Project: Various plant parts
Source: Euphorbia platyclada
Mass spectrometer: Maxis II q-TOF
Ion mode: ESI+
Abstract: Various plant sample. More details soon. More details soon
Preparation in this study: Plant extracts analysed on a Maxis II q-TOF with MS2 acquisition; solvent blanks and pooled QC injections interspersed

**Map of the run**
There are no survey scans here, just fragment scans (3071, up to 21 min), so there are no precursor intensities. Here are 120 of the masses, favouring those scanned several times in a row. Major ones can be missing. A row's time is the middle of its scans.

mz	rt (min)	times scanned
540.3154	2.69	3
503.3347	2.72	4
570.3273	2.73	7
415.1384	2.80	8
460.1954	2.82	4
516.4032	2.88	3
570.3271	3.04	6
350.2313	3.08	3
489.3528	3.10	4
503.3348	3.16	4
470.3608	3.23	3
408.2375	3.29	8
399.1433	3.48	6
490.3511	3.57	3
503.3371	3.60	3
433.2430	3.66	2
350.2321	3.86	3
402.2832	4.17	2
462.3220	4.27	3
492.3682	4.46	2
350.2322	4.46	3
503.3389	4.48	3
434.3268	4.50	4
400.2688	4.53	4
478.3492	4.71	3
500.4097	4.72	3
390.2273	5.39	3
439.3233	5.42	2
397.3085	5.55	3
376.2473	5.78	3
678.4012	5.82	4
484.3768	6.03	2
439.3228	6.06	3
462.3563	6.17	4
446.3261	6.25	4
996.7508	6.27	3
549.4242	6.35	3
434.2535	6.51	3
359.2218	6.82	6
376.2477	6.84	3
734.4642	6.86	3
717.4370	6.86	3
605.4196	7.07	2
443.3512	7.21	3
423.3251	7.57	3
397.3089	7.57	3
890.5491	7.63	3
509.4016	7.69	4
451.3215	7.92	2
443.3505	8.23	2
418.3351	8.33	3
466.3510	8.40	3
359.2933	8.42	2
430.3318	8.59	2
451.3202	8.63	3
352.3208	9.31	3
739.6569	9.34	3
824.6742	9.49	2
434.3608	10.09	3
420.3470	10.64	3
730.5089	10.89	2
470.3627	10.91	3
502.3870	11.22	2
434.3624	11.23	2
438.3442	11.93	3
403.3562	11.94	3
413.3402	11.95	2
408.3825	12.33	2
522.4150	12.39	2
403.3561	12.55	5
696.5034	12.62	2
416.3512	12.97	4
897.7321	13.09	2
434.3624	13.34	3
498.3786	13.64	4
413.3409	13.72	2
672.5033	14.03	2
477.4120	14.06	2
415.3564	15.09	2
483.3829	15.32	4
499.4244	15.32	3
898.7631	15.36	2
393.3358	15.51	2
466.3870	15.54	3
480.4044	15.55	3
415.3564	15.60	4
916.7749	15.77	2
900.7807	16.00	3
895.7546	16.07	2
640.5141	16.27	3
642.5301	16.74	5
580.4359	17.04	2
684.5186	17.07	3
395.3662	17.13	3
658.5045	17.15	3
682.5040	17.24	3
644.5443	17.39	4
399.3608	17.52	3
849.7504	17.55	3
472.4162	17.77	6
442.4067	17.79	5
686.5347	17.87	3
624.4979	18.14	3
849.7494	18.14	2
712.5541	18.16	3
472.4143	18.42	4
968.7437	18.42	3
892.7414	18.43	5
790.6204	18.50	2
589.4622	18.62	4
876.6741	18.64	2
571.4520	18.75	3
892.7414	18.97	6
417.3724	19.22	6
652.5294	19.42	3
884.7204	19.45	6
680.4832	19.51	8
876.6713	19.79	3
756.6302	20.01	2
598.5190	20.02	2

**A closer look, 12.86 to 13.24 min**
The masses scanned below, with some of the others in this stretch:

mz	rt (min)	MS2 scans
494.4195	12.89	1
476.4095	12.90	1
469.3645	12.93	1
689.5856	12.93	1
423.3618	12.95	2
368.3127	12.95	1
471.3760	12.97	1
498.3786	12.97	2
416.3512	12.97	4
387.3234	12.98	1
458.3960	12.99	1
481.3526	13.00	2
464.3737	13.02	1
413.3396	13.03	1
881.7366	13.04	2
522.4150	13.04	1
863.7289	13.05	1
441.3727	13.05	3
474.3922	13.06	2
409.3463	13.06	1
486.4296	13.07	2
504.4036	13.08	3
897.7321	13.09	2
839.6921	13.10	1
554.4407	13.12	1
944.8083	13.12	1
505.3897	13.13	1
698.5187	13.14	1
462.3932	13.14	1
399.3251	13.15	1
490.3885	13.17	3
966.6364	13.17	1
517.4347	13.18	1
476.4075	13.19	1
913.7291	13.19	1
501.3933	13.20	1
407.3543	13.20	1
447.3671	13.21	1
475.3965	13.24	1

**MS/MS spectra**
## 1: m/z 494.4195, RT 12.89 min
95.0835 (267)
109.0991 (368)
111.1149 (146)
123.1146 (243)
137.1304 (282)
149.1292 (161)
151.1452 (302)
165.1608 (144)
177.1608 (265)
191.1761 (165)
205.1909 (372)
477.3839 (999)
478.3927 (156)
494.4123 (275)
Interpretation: Best ion formula, uncertain: C30H56NO4+. Much of the strong signal is not assigned to this ion.

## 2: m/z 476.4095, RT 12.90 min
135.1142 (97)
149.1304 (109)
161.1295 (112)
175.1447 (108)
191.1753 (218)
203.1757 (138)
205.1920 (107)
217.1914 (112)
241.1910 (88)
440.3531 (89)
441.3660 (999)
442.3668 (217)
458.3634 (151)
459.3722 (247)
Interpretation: Composition C30H54NO3+; not identified further. A better scan would help confirm this.

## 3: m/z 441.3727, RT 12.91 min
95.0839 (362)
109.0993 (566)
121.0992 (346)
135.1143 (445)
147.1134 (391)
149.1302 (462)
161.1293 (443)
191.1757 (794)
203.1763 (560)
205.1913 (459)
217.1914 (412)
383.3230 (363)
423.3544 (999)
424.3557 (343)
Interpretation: Candidate ion formulas, none certain: C25H49N2O4+, score 0.08. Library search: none.

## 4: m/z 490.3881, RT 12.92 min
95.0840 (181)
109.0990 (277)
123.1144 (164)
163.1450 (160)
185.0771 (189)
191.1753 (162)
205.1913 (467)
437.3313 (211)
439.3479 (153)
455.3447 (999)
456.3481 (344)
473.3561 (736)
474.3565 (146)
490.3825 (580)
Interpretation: Best ion formula, uncertain: C30H52NO4+.

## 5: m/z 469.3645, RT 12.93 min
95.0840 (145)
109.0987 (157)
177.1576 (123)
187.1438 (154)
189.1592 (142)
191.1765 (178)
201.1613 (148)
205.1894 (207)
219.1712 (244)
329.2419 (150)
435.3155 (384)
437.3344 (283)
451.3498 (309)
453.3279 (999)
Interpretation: Best ion formula, uncertain: C31H49O3+. A better scan would help confirm this. Much of the strong signal is not assigned to this ion.

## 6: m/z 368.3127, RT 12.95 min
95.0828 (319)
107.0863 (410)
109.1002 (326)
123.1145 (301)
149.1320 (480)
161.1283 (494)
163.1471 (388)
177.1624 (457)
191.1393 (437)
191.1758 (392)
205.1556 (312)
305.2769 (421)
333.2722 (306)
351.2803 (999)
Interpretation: Losses from the precursor: H2O + NH3 to 333.2722. Fragments with one fitting formula: 107.0863 C8H11+. Formula: undetermined. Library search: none.

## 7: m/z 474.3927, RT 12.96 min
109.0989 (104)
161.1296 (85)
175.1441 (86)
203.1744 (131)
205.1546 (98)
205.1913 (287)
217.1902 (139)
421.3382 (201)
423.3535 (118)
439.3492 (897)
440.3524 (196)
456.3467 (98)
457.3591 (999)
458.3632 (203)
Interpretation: Best ion formula, uncertain: C30H52NO3+. A better scan would help confirm this.

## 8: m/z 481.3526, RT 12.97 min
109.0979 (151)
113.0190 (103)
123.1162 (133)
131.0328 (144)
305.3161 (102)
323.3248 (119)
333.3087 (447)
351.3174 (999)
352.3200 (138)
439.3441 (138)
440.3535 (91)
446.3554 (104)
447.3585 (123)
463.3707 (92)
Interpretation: Losses from the precursor: C2H2O to 439.3441. Formula: undetermined. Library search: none.

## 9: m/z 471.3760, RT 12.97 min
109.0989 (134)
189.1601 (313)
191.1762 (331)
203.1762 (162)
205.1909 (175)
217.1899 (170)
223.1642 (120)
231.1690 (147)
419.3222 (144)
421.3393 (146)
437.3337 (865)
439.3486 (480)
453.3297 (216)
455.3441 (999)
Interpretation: Likely formula C31H50O3 ([M+H]+, ion C31H51O3+). Much of the strong signal is not assigned to this ion.

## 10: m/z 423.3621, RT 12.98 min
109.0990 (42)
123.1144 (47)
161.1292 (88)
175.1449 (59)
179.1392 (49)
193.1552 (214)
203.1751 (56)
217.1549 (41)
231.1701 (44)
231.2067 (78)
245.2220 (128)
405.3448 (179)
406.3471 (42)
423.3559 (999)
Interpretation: Composition C30H47O+; not identified further. A better scan would help confirm this.

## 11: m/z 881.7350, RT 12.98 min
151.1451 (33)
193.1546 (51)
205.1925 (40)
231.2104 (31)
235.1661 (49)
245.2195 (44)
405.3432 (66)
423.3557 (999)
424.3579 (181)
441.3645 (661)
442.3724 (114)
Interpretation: Best ion formula, uncertain: C60H97O4+. This ion alone may not settle the call. Much of the strong signal is not assigned to this ion.

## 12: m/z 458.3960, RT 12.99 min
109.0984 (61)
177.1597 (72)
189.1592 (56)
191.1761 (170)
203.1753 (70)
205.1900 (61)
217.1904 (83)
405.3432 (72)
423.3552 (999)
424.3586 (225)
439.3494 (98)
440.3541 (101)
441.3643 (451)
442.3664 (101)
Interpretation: Best ion formula, uncertain: C30H52NO2+. This ion alone may not settle the call.

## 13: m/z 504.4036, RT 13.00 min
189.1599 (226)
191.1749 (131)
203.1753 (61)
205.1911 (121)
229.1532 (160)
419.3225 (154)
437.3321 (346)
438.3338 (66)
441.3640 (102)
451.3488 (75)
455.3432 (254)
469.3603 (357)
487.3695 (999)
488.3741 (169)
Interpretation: Likely formula C31H50O4 ([M+NH4]+, ion C31H54NO4+).

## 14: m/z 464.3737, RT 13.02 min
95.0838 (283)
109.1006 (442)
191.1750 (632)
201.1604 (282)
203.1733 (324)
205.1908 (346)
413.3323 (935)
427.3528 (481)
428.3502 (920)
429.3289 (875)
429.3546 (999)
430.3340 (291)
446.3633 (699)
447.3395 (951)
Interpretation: Best ion formula, uncertain: C28H50NO4+. Much of the strong signal is not assigned to this ion.

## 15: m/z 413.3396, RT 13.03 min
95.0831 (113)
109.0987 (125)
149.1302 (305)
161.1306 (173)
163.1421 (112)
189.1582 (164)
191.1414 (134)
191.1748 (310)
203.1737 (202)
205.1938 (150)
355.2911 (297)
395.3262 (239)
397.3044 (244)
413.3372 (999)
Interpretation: Best ion formula, uncertain: C28H45O2+. May be an in-source fragment. Much of the strong signal is not assigned to this ion.

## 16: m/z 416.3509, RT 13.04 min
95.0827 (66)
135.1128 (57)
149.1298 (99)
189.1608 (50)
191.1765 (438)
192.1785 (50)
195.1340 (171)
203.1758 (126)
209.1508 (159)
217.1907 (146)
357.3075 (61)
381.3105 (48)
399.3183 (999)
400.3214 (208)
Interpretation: Composition C27H46NO2+; not identified further.

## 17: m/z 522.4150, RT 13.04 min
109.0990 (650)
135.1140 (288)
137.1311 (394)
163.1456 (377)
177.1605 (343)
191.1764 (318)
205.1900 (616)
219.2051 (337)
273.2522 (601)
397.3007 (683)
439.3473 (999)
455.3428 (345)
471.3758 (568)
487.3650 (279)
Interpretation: Best ion formula, uncertain: C31H56NO5+. This ion alone may not settle the call. Much of the strong signal is not assigned to this ion.

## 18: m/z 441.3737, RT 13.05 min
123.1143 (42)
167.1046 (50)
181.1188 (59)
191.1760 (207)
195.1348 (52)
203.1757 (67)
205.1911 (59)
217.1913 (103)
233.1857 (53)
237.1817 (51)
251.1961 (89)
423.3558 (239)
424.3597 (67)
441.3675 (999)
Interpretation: Composition C30H49O2+; not identified further. A better scan would help confirm this.

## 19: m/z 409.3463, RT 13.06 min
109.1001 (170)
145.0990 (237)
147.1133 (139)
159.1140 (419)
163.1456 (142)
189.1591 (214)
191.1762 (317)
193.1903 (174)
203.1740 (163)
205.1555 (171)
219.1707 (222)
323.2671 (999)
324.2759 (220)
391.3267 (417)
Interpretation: Candidate ion formulas, none certain: C24H45N2O3+, score 0.45. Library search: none.

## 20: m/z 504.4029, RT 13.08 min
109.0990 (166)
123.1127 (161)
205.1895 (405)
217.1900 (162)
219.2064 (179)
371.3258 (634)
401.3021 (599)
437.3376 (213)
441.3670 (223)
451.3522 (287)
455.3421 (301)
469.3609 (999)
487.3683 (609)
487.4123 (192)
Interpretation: Likely formula C31H50O4 ([M+NH4]+, ion C31H54NO4+).

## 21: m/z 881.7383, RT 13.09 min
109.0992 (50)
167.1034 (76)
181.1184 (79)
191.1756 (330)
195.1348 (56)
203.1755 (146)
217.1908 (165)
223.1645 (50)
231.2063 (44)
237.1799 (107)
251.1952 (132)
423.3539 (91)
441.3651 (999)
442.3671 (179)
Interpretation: Best ion formula, uncertain: C60H97O4+. A better scan would help confirm this. Much of the strong signal is not assigned to this ion.

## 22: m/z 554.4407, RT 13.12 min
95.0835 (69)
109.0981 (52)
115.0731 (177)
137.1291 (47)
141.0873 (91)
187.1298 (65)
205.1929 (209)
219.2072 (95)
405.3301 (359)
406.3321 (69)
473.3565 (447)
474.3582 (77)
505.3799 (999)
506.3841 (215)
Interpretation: Composition C32H60NO6+; not identified further. A better scan would help confirm this.

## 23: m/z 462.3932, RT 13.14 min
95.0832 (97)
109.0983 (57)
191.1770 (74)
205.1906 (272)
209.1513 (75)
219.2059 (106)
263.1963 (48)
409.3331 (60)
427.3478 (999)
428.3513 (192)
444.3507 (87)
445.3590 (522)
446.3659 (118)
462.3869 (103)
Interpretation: Candidate ion formulas, none certain: C29H52NO3+, score 0.65. Top candidate: [M+H]+ of C29H51NO3. If C29H52NO3+: assigned ions: 446.3659 C28H48NO3+, 209.1513 C13H21O2+. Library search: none.

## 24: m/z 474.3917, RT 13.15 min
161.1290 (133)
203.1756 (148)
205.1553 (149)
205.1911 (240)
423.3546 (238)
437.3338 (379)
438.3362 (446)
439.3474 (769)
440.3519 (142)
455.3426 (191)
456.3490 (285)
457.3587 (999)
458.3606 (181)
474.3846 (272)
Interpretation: Best ion formula, uncertain: C30H52NO3+. Much of the strong signal is not assigned to this ion.

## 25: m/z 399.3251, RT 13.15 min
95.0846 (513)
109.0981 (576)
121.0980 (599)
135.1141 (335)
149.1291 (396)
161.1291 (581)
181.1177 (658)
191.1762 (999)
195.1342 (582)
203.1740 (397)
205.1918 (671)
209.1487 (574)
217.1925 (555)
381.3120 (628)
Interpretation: Losses from the precursor: H2O to 381.3120. Candidate ion formulas, none certain: C22H43N2O4+, score 0.28. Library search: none.

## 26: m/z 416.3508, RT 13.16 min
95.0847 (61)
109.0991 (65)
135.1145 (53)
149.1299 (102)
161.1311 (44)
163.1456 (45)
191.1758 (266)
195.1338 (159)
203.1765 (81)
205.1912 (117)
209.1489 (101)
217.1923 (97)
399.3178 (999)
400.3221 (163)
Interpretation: Composition C27H46NO2+; not identified further. Much of the strong signal is not assigned to this ion.

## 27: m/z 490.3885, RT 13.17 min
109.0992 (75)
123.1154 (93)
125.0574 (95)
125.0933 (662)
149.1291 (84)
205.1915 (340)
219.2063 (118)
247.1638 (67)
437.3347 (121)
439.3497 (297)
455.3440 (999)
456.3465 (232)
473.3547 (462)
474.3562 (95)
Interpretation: Composition C30H52NO4+; not identified further. A better scan would help confirm this. Much of the strong signal is not assigned to this ion.

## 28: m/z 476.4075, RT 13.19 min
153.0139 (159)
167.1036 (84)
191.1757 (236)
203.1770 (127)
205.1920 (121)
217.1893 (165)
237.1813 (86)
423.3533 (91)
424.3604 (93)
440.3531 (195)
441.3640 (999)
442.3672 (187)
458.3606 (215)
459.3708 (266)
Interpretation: Composition C30H54NO3+; not identified further. A better scan would help confirm this.

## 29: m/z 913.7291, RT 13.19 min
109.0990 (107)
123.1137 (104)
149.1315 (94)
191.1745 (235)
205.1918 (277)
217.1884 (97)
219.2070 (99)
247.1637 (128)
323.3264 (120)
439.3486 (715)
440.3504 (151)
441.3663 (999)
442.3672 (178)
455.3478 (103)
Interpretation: Composition C60H97O6+; not identified further. A better scan would help confirm this. Much of the strong signal is not assigned to this ion.

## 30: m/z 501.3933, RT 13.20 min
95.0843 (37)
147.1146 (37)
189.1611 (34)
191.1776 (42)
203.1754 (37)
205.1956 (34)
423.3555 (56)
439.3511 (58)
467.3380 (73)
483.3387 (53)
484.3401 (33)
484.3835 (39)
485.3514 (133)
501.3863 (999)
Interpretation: Best ion formula, uncertain: C32H53O4+.

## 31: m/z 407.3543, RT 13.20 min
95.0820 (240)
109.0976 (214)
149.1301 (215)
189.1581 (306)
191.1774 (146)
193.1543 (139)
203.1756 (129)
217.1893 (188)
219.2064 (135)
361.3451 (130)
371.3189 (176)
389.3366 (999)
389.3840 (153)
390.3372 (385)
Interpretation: Losses from the precursor: CH2O2 to 361.3451. Formula: undetermined. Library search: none.

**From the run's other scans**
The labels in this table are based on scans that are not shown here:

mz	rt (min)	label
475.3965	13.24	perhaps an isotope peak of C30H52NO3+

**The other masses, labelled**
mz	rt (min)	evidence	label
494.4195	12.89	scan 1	tentatively C30H56NO4+ (the spectrum may be mixed)
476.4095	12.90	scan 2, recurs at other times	probably C30H54NO3+ (perhaps background, or a peak's tail)
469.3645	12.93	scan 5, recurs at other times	tentatively C31H49O3+ (the spectrum may be mixed) (perhaps background, or a peak's tail)
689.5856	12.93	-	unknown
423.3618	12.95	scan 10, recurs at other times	probably C30H47O+ (perhaps background, or a peak's tail)
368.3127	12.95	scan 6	unknown
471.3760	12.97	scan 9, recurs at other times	probably C31H50O3 [M+H]+ (the spectrum may be mixed) (perhaps background, or a peak's tail)
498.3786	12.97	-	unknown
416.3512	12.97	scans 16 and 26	probably C27H46NO2+
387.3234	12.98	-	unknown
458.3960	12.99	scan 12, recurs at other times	tentatively C30H52NO2+ (perhaps background, or a peak's tail)
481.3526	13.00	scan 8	unknown
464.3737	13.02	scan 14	tentatively C28H50NO4+ (the spectrum may be mixed)
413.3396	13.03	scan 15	tentatively C28H45O2+ (the spectrum may be mixed)
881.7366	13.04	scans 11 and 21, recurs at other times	tentatively C60H97O4+ (the spectrum may be mixed) (perhaps background, or a peak's tail)
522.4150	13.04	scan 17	tentatively C31H56NO5+ (the spectrum may be mixed)
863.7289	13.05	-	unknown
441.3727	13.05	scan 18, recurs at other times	probably C30H49O2+ (perhaps background, or a peak's tail)
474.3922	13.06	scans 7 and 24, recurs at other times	tentatively C30H52NO3+ (perhaps background, or a peak's tail)
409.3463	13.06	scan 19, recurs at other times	unknown (perhaps background, or a peak's tail)
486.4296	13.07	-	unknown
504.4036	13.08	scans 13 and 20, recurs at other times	probably C31H50O4 [M+NH4]+ (perhaps background, or a peak's tail)
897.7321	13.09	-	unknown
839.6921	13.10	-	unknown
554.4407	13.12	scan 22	probably C32H60NO6+
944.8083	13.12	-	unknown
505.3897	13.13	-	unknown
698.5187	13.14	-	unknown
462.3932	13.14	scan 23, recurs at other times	unknown (perhaps background, or a peak's tail)
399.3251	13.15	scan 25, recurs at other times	unknown (perhaps background, or a peak's tail)
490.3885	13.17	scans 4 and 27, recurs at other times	tentatively C30H52NO4+ (perhaps background, or a peak's tail)
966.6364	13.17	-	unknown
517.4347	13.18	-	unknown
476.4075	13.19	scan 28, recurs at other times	probably C30H54NO3+ (perhaps background, or a peak's tail)
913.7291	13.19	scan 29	probably C60H97O6+ (the spectrum may be mixed)
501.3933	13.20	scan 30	tentatively C32H53O4+
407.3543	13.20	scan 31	unknown
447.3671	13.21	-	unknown